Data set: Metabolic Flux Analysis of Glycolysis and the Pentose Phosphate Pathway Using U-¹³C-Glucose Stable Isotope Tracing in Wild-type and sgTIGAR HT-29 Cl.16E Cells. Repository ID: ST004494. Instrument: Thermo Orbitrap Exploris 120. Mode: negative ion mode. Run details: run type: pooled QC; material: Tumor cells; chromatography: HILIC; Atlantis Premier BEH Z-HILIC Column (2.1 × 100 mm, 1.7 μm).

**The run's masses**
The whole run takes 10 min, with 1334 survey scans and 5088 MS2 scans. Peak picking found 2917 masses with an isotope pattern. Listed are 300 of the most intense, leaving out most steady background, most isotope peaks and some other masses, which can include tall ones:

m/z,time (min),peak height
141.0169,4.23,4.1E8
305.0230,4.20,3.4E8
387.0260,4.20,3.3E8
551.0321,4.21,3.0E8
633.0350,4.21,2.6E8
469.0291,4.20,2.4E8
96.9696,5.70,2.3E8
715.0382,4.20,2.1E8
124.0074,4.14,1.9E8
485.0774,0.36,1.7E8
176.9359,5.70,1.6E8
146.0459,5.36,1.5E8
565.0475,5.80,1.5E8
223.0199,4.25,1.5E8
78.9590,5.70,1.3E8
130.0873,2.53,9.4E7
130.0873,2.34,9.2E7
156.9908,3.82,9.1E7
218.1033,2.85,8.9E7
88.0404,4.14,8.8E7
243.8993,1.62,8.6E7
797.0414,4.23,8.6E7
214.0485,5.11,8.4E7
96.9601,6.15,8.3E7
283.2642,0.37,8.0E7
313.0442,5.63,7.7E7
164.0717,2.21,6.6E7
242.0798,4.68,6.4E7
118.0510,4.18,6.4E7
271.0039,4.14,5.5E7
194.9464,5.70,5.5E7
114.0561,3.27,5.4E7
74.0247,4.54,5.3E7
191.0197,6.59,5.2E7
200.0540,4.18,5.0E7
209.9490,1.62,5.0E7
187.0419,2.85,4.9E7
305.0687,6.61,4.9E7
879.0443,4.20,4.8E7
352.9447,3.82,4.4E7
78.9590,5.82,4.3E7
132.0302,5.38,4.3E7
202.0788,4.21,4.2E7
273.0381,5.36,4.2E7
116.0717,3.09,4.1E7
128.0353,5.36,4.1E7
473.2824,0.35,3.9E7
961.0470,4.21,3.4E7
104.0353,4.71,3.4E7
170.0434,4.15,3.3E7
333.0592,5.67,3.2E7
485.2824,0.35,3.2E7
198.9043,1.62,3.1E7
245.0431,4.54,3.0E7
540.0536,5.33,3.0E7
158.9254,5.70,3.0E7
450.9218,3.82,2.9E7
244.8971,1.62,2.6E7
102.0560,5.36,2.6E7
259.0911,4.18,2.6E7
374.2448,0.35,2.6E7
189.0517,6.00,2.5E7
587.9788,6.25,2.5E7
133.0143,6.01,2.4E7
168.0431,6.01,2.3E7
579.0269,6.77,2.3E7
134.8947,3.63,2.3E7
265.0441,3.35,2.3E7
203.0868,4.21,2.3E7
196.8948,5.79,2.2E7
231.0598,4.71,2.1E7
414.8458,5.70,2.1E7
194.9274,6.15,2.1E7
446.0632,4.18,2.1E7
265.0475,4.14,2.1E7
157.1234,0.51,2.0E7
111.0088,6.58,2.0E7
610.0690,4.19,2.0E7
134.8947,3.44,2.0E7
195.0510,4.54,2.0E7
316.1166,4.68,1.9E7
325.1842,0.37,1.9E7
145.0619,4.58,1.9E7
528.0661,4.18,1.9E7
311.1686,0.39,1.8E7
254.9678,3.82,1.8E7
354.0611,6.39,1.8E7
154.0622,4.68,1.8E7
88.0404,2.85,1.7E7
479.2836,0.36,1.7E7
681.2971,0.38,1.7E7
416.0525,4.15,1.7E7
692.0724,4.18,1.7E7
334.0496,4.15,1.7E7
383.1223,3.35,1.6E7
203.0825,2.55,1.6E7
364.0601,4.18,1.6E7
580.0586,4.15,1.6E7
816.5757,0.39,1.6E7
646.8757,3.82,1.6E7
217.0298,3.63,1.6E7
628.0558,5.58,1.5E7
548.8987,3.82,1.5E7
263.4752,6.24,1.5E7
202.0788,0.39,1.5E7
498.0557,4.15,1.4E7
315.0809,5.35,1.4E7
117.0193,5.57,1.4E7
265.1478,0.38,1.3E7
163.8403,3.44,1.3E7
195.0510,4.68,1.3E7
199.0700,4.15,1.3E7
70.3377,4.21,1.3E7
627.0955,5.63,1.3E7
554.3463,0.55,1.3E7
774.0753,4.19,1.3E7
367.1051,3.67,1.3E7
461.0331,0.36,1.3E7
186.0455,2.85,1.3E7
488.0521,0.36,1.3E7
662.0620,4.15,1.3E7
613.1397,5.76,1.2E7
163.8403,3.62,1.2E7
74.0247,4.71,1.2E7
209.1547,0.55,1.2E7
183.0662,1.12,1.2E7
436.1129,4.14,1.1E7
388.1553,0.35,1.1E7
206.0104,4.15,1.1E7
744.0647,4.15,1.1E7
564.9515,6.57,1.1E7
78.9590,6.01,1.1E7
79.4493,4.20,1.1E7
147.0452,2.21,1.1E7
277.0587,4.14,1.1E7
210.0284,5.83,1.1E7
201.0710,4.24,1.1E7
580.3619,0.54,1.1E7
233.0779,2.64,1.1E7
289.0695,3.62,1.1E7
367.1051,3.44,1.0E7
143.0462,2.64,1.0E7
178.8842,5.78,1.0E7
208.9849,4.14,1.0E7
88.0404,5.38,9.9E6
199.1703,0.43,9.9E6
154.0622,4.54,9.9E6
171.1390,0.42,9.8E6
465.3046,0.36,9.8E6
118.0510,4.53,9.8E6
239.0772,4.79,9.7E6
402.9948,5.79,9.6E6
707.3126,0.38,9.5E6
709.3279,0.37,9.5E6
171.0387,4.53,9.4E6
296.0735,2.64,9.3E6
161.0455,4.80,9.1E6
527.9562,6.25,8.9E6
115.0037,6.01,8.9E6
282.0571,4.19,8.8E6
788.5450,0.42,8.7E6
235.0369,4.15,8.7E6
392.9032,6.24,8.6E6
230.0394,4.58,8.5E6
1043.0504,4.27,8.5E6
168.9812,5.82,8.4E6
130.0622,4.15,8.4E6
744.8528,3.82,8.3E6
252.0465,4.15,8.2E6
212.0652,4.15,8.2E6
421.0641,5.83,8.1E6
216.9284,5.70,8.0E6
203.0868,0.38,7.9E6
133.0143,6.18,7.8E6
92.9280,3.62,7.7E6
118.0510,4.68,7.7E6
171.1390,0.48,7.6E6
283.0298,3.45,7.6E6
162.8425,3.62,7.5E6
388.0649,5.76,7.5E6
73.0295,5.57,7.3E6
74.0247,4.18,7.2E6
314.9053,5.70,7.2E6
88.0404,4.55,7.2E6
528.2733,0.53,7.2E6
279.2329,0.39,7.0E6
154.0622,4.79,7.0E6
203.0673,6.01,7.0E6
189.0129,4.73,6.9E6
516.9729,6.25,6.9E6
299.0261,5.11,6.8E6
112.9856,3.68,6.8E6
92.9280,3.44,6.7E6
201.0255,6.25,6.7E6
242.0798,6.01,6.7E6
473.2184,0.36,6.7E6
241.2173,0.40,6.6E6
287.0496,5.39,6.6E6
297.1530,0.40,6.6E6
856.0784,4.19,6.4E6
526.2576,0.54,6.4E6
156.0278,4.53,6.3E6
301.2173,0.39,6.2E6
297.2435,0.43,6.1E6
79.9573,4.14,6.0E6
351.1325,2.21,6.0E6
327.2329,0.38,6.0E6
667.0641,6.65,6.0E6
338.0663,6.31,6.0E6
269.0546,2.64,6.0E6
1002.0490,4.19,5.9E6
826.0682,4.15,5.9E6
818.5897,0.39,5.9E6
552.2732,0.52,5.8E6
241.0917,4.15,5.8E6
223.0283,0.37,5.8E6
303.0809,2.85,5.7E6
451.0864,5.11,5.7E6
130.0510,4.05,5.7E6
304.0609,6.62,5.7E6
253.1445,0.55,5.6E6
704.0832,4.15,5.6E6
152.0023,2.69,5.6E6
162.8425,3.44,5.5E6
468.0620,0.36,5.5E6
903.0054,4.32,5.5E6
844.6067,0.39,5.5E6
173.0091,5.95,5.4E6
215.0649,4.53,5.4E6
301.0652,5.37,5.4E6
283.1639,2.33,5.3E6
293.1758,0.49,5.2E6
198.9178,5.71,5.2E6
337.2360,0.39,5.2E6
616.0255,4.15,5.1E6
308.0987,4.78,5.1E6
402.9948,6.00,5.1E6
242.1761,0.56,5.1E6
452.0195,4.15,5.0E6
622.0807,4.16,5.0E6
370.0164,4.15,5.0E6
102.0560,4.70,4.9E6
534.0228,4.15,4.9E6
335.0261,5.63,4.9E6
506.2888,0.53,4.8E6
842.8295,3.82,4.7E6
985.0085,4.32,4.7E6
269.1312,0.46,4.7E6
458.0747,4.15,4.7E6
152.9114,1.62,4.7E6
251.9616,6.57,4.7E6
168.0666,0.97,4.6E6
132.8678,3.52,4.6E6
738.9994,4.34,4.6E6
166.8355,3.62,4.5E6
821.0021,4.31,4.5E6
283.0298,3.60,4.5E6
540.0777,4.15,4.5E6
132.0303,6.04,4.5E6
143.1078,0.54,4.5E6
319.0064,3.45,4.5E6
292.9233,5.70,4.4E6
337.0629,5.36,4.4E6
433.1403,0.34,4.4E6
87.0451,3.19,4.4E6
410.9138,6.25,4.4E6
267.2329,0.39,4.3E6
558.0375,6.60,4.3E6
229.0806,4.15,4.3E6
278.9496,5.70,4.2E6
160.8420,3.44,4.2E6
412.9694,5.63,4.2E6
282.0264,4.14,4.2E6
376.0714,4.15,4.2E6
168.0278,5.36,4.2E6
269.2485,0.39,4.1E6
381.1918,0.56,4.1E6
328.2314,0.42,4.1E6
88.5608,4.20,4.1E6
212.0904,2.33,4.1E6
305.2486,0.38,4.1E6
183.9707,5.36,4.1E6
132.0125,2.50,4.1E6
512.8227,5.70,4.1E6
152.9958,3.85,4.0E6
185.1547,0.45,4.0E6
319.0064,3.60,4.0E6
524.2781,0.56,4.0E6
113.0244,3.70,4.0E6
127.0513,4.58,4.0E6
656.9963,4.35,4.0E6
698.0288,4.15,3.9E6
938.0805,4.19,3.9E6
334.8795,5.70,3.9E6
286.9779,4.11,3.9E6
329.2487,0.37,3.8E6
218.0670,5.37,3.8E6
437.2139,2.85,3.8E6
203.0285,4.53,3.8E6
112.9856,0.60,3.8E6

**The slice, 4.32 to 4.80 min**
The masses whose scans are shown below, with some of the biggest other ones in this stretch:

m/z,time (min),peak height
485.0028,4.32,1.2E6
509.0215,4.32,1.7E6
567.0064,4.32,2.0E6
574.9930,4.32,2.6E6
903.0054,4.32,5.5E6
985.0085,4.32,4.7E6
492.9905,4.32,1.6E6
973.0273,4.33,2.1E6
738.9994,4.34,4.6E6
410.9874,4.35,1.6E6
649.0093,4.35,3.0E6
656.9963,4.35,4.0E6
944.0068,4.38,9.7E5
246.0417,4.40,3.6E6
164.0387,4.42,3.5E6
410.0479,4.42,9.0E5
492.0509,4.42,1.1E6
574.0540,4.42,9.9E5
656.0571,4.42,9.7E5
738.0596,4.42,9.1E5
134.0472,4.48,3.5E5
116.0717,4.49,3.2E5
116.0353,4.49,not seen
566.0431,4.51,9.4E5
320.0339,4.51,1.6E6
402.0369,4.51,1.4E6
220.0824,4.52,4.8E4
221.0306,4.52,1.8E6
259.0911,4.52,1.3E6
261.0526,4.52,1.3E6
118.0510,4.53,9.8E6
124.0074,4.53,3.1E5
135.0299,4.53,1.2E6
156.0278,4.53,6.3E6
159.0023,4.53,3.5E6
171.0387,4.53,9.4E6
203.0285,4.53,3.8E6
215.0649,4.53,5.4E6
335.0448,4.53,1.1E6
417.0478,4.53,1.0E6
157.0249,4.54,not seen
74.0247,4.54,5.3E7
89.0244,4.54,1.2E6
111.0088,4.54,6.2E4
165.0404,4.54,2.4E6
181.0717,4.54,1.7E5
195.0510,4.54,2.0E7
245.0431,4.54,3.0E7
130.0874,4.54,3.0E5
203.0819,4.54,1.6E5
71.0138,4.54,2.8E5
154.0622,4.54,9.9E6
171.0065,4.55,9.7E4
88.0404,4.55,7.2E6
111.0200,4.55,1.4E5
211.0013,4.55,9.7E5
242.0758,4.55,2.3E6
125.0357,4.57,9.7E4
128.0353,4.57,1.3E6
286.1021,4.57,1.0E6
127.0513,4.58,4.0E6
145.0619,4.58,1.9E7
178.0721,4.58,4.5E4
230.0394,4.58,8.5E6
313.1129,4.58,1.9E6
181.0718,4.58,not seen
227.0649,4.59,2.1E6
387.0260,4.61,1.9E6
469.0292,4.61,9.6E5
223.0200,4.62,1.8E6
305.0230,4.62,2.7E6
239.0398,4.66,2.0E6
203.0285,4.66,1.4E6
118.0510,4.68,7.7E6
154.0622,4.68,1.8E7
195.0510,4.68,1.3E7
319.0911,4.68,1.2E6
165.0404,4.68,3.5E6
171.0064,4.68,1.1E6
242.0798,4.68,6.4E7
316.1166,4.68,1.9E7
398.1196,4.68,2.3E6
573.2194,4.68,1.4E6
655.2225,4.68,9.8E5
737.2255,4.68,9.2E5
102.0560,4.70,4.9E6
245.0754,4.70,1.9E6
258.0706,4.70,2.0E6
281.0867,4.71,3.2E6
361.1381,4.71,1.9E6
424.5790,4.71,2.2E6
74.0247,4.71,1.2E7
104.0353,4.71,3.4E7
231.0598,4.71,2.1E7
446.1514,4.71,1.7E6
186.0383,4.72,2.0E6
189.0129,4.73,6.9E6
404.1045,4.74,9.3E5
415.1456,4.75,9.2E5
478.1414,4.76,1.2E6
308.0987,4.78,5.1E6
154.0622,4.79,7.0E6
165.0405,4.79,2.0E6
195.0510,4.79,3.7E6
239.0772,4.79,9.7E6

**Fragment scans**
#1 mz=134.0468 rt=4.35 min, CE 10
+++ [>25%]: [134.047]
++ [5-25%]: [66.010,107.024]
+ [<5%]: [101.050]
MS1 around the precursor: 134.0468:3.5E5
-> Composition C5H4N5-; not identified further. A better scan would help confirm this. (p = 0.97)

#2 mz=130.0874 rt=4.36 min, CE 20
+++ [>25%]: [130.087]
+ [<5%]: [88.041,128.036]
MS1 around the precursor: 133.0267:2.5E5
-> Likely formula C6H13NO2 ([M-H]-, ion C6H12NO2-).

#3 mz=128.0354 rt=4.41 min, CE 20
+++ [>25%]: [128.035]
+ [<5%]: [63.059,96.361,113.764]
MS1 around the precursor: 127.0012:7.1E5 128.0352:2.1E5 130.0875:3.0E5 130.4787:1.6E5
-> Composition C5H6NO3-; not identified further. A better scan would help confirm this.

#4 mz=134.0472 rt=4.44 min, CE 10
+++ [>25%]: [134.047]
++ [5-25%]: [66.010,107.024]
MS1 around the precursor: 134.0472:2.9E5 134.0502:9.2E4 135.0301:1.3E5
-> Composition C5H4N5-; not identified further. (p = 1.00)

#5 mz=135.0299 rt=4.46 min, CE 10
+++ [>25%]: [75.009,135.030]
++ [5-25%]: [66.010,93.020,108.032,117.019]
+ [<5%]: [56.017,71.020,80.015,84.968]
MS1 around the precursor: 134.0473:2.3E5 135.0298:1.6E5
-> Composition C4H7O5-; not identified further. (p = 0.97).
Fragment ions: 75.009: C2H3O3- loss of C2H4O2 | 93.020: C2H5O4- loss of C2H2O | 117.019: C4H5O4- loss of H2O | 135.030: precursor

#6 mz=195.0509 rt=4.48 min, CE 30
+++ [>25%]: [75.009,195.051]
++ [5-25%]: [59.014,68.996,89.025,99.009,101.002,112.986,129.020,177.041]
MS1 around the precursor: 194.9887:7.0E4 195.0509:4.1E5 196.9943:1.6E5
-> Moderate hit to Gluconic acid, O=C(O)C(O)C(O)C(O)C(O)CO; C6H12O7 as [M-H]-. The formula is firmer than the structure. Compound class: Organic oxygen compounds / Organooxygen compounds.
Fragment ions: 59.014: C2H3O2- | 75.009: C2H3O3- | 89.025: C3H5O3- | 99.009: C4H3O3- | 129.020: C5H5O4- | 177.041: C6H9O6- loss of H2O | 195.051: precursor

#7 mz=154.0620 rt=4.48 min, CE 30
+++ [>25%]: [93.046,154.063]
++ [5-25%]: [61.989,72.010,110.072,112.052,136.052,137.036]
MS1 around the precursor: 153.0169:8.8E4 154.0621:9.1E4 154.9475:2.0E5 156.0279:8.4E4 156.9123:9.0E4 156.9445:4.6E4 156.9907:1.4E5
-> [M-H]- of histidine (C6H9N3O2); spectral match. NC(Cc1c[nH]cn1)C(=O)O A positional isomer or stereoisomer could give the same spectrum. (Carboxylic acids and derivatives).
Fragment ions: 72.010: C2H2NO2- loss of C4H6N2 | 93.046: C5H5N2- loss of CH3NO2 | 110.072: C5H8N3- loss of CO2 | 136.052: C6H6N3O- loss of H2O | 137.036: C6H5N2O2- loss of NH3 | 154.063: precursor

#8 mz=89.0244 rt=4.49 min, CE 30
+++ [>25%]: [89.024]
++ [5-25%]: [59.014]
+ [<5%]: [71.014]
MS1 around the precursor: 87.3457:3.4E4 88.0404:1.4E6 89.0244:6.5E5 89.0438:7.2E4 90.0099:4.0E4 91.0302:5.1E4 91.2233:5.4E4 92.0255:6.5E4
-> Likely formula C3H6O3 ([M-H]-, ion C3H5O3-). (p = 0.99). Likely class: Organooxygen compounds.
Possible structures for C3H6O3 [M-H]- (probability): Glyceraldehyde, O=CC(O)CO, p=35% | 3-hydroxypropionic acid, O=C(O)CCO, p=16% | Lactic acid, CC(O)C(=O)O, p=5% | other, p=44%
Fragment ions: 59.014: C2H3O2- loss of CH2O | 71.014: C3H3O2- loss of H2O | 89.024: precursor

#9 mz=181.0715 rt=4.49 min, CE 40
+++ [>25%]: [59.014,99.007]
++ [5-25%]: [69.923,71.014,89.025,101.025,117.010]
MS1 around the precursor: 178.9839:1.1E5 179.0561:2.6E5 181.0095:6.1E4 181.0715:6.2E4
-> Likely Mannitol, OCC(O)C(O)C(O)C(O)CO or a close isomer (C6H14O6, [M-H]-). (p = 0.75). Likely class: Organooxygen compounds.
Fragment ions: 59.014: C2H3O2- | 71.014: C3H3O2- | 89.025: C3H5O3- loss of C3H8O3 | 101.025: C4H5O3-

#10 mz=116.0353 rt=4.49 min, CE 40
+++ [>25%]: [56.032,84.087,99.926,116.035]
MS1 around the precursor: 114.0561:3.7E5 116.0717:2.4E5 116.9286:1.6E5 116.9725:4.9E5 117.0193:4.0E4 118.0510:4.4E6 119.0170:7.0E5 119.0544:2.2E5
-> Composition C4H6NO3-; not identified further.

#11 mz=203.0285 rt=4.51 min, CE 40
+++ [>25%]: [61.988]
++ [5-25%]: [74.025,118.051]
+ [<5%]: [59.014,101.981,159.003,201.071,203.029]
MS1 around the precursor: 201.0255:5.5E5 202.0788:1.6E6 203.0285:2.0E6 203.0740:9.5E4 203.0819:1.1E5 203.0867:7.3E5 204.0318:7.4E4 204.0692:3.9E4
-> By mass alone: 74.025 C2H4NO2-.

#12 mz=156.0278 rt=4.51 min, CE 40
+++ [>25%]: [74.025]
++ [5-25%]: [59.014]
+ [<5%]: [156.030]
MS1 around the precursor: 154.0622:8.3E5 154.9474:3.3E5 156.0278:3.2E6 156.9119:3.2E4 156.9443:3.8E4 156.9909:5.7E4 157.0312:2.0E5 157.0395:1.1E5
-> [M-H+HCOONa]- of C3H7NO2; best candidate, uncertain: beta-Alanine, NCCC(=O)O. Another ion of the same compound would help confirm this. (p = 0.67).
Fragment ions: 59.014: C2H3O2- loss of C2H4NNaO2 | 74.025: C2H4NO2- loss of C2H3NaO2 | 156.030: precursor

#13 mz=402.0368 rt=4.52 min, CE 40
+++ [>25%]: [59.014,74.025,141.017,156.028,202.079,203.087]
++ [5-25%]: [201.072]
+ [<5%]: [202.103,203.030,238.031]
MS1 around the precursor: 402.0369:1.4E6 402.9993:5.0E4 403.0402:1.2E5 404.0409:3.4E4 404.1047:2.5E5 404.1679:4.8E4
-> Formula candidates: C15H11F3N3O5S- 0.09. By mass alone: 74.025 C2H4NO2-, 59.014 C2H3O2-.

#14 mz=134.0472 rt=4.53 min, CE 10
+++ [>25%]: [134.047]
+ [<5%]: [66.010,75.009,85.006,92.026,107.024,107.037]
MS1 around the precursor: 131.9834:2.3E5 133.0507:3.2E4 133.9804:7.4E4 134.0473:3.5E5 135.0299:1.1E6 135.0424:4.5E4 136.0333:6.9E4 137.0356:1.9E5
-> Composition C5H4N5-; not identified further. A better scan would help confirm this. (p = 0.98).
Fragment ions: 92.026: C4H2N3- loss of CH2N2 | 107.037: C4H3N4- loss of HCN | 134.047: precursor

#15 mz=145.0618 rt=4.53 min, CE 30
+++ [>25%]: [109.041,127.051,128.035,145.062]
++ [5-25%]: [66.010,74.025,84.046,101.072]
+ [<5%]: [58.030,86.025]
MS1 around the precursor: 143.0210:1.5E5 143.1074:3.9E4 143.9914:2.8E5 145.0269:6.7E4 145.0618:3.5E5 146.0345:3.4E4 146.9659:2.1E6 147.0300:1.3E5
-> Putatively Glutamine (C5H10N2O3, [M-H]-): NC(=O)CCC(N)C(=O)O. (Organic acids and derivatives > Carboxylic acids and derivatives).
Fragment ions: 74.025: C2H4NO2- glycinate | 84.046: C4H6NO- loss of CH3NO2 | 101.072: C4H9N2O- loss of CO2 | 109.041: C5H5N2O- loss of 2 H2O | 127.051: C5H7N2O2- loss of H2O | 128.035: C5H6NO3- loss of NH3 | 145.062: precursor

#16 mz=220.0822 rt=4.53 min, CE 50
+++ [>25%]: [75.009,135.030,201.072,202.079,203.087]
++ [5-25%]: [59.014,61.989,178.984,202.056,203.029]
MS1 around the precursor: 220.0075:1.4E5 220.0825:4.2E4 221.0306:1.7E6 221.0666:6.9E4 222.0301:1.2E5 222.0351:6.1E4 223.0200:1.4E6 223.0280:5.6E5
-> By mass alone: 75.009 C2H3O3-, 59.014 C2H3O2-. The spectrum may be mixed.

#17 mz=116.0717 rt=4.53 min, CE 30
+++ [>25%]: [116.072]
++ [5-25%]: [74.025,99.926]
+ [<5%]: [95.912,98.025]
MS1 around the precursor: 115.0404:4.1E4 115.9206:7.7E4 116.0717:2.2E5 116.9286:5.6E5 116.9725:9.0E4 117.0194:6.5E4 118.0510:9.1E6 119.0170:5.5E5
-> Likely formula C5H11NO2 ([M-H]-, ion C5H10NO2-). (p = 0.89).
Fragment ions: 74.025: C2H4NO2- loss of C3H6 | 116.072: precursor

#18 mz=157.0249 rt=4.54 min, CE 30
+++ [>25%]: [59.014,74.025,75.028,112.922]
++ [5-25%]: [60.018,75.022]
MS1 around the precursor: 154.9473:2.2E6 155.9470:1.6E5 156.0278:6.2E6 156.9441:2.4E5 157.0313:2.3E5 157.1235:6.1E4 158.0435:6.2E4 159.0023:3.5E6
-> By mass alone: 74.025 C2H4NO2-, 59.014 C2H3O2-.

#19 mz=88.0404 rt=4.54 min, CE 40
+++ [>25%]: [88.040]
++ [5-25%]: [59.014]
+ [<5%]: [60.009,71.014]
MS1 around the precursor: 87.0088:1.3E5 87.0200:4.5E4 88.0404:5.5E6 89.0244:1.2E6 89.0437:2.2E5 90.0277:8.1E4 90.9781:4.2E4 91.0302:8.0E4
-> Appears at about the same time as scan 12, and together they fit one molecule, C3H7NO2, as [M-H+HCOONa]- there and [M-H]- here. [M-H]- of C3H7NO2; a weak lead is beta-Alanine, NCCC(=O)O or something close to it. (p = 0.69).
Possible structures for C3H7NO2 [M-H]- (probability): beta-Alanine, NCCC(=O)O, p=37% | 3-aminoprop-1-ene-1,2-diol, NCC(O)=CO, p=3% | other, p=60%
Fragment ions: 59.014: C2H3O2- loss of CH3N | 60.009: CH2NO2- loss of C2H4 | 71.014: C3H3O2- loss of NH3 | 88.040: precursor

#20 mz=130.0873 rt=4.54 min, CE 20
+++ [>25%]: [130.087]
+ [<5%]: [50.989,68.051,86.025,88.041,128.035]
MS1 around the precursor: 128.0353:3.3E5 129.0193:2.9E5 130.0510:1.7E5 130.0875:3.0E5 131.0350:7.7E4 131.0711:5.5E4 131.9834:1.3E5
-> Likely formula C6H13NO2 ([M-H]-, ion C6H12NO2-).

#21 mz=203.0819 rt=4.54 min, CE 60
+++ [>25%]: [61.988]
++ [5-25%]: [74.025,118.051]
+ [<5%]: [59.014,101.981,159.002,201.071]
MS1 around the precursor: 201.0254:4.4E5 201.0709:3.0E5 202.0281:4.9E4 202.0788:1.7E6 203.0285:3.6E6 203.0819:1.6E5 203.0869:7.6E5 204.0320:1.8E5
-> By mass alone: 74.025 C2H4NO2-. The spectrum may be mixed.

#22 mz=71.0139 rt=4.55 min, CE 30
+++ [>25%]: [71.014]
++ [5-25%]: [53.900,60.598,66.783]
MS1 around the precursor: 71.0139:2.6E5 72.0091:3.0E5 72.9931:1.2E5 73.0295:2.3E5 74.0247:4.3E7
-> Composition C3H3O2-; not identified further. Another ion of the same compound would help confirm this.

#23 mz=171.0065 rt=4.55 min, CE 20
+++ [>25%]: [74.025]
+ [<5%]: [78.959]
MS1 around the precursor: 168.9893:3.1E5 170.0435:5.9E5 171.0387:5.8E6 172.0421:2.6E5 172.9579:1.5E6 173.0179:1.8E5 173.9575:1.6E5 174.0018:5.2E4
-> Best ion formula, uncertain: C3H8O6P-. A better scan would help confirm this. Some main peaks are unassigned, so the spectrum may be mixed. The spectrum may be mixed.

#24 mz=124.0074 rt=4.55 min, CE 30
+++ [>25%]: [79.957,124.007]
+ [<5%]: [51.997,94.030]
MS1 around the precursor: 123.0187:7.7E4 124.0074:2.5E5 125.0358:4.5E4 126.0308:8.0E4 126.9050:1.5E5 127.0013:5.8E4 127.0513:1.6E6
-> [M-H]- of C2H7NO3S; a weak lead is Taurine, NCCS(=O)(=O)O or something close to it. (p = 0.52).
Possible structures for C2H7NO3S [M-H]- (probability): Taurine, NCCS(=O)(=O)O, p=49% | dimethylsulfamic acid, CN(C)S(=O)(=O)O, p=3% | other, p=48%

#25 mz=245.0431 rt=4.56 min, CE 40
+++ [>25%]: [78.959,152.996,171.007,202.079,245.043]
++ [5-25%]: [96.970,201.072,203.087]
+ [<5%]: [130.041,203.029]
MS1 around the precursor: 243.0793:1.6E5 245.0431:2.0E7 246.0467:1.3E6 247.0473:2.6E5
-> Composition C6H14O8P-; not identified further. (p = 0.99).
Fragment ions: 78.959: O3P- | 96.970: H2O4P- | 152.996: C3H6O5P- loss of C3H8O3 | 171.007: C3H8O6P- loss of C3H6O2 | 245.043: precursor

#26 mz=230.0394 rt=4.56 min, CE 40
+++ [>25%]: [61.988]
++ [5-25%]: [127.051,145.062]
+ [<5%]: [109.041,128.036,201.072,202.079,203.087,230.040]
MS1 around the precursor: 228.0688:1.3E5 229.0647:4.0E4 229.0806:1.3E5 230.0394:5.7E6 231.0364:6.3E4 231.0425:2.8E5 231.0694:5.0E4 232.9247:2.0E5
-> No annotation.

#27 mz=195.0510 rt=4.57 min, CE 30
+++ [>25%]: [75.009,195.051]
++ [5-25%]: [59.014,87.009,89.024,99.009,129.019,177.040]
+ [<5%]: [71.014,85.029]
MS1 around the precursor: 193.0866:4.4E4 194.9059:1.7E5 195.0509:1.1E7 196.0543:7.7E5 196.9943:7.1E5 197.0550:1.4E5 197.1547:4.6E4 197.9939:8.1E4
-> C6H12O7, [M-H]-: Gluconic acid or an isomer (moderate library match). O=C(O)C(O)C(O)C(O)C(O)CO. Class: Organic oxygen compounds > Organooxygen compounds.
Fragment ions: 59.014: C2H3O2- | 71.014: C3H3O2- | 75.009: C2H3O3- | 85.029: C4H5O2- | 87.009: C3H3O3- | 89.024: C3H5O3- | 99.009: C4H3O3- | 129.019: C5H5O4- | 177.040: C6H9O6- loss of H2O | 195.051: precursor

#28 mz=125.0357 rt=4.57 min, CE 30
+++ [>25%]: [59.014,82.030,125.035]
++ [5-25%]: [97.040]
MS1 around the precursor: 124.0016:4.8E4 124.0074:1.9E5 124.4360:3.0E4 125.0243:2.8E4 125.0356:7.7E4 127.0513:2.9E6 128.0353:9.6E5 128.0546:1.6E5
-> Likely formula C5H6N2O2 ([M-H]-, ion C5H5N2O2-). (p = 0.98).
Fragment ions: 59.014: C2H3O2- loss of C3H2N2 | 82.030: C4H4NO- loss of HNCO | 97.040: C4H5N2O- loss of CO | 125.035: precursor

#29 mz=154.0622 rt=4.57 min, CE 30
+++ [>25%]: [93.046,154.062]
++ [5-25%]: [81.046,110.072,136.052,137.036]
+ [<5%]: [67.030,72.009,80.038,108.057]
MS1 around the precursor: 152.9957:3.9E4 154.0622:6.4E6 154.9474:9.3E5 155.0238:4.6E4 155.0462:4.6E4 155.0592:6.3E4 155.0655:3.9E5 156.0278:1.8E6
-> Putatively histidine (C6H9N3O2, [M-H]-): NC(Cc1c[nH]cn1)C(=O)O.
Fragment ions: 67.030: C3H3N2- loss of C3H5NO2 | 72.009: C2H2NO2- loss of C4H6N2 | 80.038: C4H4N2-• | 81.046: C4H5N2- (piece *Cc1c[nH]cn1) | 93.046: C5H5N2- loss of CH3NO2 | 108.057: C5H6N3- loss of CH2O2 | 110.072: C5H8N3- loss of CO2 | 136.052: C6H6N3O- loss of H2O | 137.036: C6H5N2O2- loss of NH3 | 154.062: precursor

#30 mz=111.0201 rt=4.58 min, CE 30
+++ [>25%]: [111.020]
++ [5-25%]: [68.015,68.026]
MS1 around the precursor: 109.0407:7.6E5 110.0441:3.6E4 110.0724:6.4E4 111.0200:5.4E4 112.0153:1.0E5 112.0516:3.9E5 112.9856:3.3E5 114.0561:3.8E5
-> Likely formula C4H4N2O2 ([M-H]-, ion C4H3N2O2-). A better scan would help confirm this. (p = 0.91).
Possible structures for C4H4N2O2 [M-H]- (probability): Uracil, O=c1cc[nH]c(=O)[nH]1, p=32% | 4-hydroxy-1H-pyrimidin-6-one, O=c1cc(O)nc[nH]1, p=8% | O=C1C=CC(=NO)N1, p=5% | other, p=55%
Fragment ions: 68.015: C3H2NO- loss of HNCO | 111.020: precursor

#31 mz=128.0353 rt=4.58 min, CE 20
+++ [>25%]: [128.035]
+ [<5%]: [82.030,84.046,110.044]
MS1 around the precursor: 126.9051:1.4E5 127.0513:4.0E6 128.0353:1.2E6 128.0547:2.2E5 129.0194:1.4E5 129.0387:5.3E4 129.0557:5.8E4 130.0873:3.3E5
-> Composition C5H6NO3-; not identified further.

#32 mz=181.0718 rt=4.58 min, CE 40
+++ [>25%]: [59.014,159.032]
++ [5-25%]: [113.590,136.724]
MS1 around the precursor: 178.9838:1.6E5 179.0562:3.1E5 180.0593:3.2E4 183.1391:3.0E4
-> Likely formula C6H14O6 ([M-H]-, ion C6H13O6-). (p = 0.92). Likely class: Organooxygen compounds. A better scan would help confirm this.
Fragment ions: 59.014: C2H3O2-

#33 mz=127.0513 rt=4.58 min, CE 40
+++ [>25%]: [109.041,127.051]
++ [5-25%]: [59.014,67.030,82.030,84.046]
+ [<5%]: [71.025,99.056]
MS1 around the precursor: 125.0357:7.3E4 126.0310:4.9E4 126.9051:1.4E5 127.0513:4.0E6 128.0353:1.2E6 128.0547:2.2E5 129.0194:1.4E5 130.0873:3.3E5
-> Comes out with scan 15, and the two masses fit one molecule, C5H10N2O3, as [M-H]- there and [M-H-H2O]- here. So this ion is probably C5H7N2O2-.
Fragment ions: 59.014: C2H3O2- loss of C3H4N2 | 67.030: C3H3N2- loss of C2H4O2 | 82.030: C4H4NO- loss of CH3NO | 84.046: C4H6NO- loss of HNCO | 99.056: C4H7N2O- loss of CO | 109.041: C5H5N2O- loss of H2O | 127.051: precursor

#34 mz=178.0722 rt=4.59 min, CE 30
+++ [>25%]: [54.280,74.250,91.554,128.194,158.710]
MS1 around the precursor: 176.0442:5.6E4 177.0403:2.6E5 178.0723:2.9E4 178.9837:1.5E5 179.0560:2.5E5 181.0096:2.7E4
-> Composition C6H12NO5-; not identified further. A better scan would help confirm this. Some main peaks are unassigned, so the spectrum may be mixed.

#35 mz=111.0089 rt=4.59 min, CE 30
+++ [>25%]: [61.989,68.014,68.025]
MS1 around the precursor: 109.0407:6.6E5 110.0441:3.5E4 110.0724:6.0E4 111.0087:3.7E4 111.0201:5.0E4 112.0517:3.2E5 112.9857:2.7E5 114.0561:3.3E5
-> Best ion formula, uncertain: C5H3O3-. The spectrum may be mixed.

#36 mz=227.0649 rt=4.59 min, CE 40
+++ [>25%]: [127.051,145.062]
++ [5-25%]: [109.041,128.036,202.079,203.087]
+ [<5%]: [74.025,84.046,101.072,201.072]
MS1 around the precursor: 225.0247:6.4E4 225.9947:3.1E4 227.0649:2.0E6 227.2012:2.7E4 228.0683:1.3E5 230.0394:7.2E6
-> Appears at about the same time as scan 15, and the two masses fit one molecule, C5H10N2O3, as [M-H]- there and [M-H+CH3COONa]- here. Without that clue: By mass alone: 145.062 C5H9N2O3-, 128.036 C5H6NO3-, 127.051 C5H7N2O2-.

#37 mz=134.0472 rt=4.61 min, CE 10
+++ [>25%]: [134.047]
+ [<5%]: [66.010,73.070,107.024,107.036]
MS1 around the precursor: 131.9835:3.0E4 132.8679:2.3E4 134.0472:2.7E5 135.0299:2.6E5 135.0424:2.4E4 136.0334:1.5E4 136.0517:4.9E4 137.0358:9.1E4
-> Composition C5H4N5-; not identified further. (p = 1.00).
Fragment ions: 107.036: C4H3N4- loss of HCN | 134.047: precursor

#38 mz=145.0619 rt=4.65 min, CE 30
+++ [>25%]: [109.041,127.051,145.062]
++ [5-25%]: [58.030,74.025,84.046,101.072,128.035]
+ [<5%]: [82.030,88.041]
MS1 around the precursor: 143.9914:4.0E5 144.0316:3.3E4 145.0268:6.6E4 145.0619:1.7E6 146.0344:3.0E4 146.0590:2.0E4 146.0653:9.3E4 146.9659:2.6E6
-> C5H10N2O3, seen as [M-H]-. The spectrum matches Glutamine, NC(=O)CCC(N)C(=O)O (MSI level 2). The spectrum does not separate it from Ala-gly (CC(N)C(=O)NCC(=O)O). (Organic acids and derivatives > Carboxylic acids and derivatives).
Fragment ions: 74.025: C2H4NO2- loss of C3H5NO | 84.046: C4H6NO- loss of CH3NO2 | 101.072: C4H9N2O- loss of CO2 | 109.041: C5H5N2O- loss of 2 H2O | 127.051: C5H7N2O2- loss of H2O | 128.035: C5H6NO3- loss of NH3 | 145.062: precursor

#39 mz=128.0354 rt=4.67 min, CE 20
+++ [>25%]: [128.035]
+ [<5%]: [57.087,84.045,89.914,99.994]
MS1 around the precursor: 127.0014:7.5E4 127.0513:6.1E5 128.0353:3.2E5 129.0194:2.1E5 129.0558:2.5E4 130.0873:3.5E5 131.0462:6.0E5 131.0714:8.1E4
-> Best ion formula, uncertain: C5H6NO3-.

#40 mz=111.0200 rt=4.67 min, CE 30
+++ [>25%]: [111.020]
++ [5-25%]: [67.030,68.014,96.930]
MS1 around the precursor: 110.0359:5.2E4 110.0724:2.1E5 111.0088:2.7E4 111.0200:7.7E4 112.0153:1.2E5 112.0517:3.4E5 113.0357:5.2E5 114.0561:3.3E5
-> Likely formula C4H4N2O2 ([M-H]-, ion C4H3N2O2-). (p = 0.98).
Possible structures for C4H4N2O2 [M-H]- (probability): Uracil, O=c1cc[nH]c(=O)[nH]1, p=36% | 4-hydroxy-1H-pyrimidin-6-one, O=c1cc(O)nc[nH]1, p=9% | O=C1C=CC(=NO)N1, p=5% | other, p=50%
Fragment ions: 67.030: C3H3N2- loss of CO2 | 68.014: C3H2NO- loss of HNCO | 111.020: precursor

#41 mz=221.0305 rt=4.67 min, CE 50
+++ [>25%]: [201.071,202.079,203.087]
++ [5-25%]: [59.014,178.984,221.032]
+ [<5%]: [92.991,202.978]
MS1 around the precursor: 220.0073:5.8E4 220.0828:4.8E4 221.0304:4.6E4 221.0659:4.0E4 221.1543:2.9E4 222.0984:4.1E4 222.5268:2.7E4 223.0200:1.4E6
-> By mass alone: 59.014 C2H3O2-. The spectrum may be mixed.

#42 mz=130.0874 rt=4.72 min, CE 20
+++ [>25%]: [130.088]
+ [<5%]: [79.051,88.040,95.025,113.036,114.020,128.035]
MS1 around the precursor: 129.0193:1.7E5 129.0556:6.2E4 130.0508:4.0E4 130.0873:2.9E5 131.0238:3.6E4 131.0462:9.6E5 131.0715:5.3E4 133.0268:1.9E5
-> Composition C6H12NO2-; not identified further. A better scan would help confirm this.

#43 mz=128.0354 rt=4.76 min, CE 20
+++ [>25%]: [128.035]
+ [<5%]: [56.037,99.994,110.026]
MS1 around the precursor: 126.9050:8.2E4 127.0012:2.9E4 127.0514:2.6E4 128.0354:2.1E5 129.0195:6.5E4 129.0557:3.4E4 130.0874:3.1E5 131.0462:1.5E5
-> Best ion formula, uncertain: C5H6NO3-.

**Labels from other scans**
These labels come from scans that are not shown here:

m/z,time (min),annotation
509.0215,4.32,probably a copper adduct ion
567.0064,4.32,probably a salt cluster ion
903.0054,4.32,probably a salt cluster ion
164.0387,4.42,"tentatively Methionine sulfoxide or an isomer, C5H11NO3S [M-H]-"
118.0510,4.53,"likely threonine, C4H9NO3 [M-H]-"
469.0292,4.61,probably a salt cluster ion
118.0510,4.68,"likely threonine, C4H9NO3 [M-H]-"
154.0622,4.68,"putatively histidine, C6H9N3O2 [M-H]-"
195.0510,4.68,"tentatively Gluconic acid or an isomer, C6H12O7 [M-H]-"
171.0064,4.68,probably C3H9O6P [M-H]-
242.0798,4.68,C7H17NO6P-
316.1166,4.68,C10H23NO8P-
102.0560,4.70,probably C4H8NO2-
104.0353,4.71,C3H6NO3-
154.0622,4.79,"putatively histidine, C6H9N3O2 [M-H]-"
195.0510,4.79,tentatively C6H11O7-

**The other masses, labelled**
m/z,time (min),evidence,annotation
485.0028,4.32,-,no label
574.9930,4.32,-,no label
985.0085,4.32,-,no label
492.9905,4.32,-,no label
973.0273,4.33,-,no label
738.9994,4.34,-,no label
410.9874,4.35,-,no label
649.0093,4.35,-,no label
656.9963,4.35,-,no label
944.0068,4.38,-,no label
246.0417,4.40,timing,probably [M-H+CH3COONa]- of the molecule that gives 164.0387 (tentatively Methionine sulfoxide or an isomer)
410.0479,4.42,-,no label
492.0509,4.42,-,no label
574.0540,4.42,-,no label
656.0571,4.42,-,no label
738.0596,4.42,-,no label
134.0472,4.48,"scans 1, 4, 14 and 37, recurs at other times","probably C5H4N5- (perhaps background, or a peak's tail)"
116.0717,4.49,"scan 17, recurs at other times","probably C5H11NO2 [M-H]- (perhaps background, or a peak's tail)"
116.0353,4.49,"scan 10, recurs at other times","probably C4H6NO3- (not in the survey scan, so doubtful) (perhaps background, or a peak's tail)"
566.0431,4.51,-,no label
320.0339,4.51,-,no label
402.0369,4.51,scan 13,no label
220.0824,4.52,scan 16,no label
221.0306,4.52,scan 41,no label
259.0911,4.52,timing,probably [2M+Na-2H]- of the molecule that gives 118.0510 (likely threonine)
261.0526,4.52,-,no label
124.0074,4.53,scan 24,"tentatively Taurine or an isomer, C2H7NO3S [M-H]-"
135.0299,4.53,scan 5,C4H7O5-
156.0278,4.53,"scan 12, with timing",probably [M-H+HCOONa]- of the molecule that gives 88.0404 (tentatively beta-Alanine or an isomer)
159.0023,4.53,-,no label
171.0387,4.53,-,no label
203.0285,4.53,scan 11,no label
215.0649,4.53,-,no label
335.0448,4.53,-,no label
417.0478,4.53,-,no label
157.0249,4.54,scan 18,no label
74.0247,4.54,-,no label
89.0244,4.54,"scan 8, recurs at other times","probably C3H6O3 [M-H]- (perhaps background, or a peak's tail)"
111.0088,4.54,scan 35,tentatively C5H3O3- (the spectrum may be mixed)
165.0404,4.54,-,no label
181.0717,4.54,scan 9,"likely Mannitol or an isomer, C6H14O6 [M-H]-"
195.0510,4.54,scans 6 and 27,"tentatively Gluconic acid or an isomer, C6H12O7 [M-H]-"
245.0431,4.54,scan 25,C6H14O8P-
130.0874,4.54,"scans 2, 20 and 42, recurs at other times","probably C6H13NO2 [M-H]- (perhaps background, or a peak's tail)"
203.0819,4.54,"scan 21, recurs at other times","no label (perhaps background, or a peak's tail)"
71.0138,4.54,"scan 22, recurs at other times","probably C3H3O2- (perhaps background, or a peak's tail)"
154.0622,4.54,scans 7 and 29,"putatively histidine, C6H9N3O2 [M-H]-"
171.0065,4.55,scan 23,tentatively C3H8O6P- (the spectrum may be mixed)
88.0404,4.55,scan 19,"tentatively beta-Alanine or an isomer, C3H7NO2 [M-H]-"
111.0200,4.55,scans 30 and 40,probably C4H4N2O2 [M-H]-
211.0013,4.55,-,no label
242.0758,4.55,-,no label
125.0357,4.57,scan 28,probably C5H6N2O2 [M-H]-
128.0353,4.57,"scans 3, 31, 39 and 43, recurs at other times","probably C5H6NO3- (perhaps background, or a peak's tail)"
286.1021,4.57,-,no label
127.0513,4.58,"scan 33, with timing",probably [M-H-H2O]- of the molecule that gives 145.0619 (putatively Glutamine)
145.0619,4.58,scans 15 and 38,"putatively Glutamine, C5H10N2O3 [M-H]-"
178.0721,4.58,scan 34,probably C6H12NO5- (the spectrum may be mixed)
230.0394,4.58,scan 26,no label
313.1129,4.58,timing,probably [2M+Na-2H]- of the molecule that gives 145.0619 (putatively Glutamine)
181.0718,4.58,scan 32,"probably C6H14O6 [M-H]- (not in the survey scan, so doubtful)"
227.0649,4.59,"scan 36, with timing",probably [M-H+CH3COONa]- of the molecule that gives 145.0619 (putatively Glutamine)
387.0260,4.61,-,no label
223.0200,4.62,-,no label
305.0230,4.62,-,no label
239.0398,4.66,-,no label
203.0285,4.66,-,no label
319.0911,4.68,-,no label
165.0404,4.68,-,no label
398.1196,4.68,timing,probably [M-H+CH3COONa]- of the molecule that gives 316.1166 (C10H24NO8P)
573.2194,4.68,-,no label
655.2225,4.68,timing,probably [2M+Na-2H]- of the molecule that gives 316.1166 (C10H24NO8P)
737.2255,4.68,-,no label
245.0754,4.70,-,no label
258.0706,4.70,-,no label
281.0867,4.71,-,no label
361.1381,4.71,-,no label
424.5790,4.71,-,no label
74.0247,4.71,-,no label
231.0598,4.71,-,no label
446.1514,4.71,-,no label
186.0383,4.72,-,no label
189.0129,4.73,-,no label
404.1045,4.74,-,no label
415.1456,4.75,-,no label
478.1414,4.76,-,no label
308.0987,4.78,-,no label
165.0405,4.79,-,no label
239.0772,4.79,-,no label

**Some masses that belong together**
- At 4.42 min, 2 masses probably come from one molecule, tentatively Methionine sulfoxide or an isomer (C5H11NO3S): 164.0387 [M-H]- and 246.0417 [M-H+CH3COONa]-.
- At 4.53 min, 2 masses probably come from one molecule, likely threonine (C4H9NO3): 118.0510 [M-H]- and 259.0911 [2M+Na-2H]-.
- At 4.55 min, 2 masses probably come from one molecule, tentatively beta-Alanine or an isomer (C3H7NO2): 88.0404 [M-H]- and 156.0278 [M-H+HCOONa]-.
- At 4.58 min, 4 masses probably come from one molecule, putatively Glutamine (C5H10N2O3): 145.0619 [M-H]-, 227.0649 [M-H+CH3COONa]-, 127.0513 [M-H-H2O]- and 313.1129 [2M+Na-2H]-.
- At 4.68 min, 3 masses probably come from one molecule, C10H24NO8P: 316.1166 [M-H]-, 398.1196 [M-H+CH3COONa]- and 655.2225 [2M+Na-2H]-.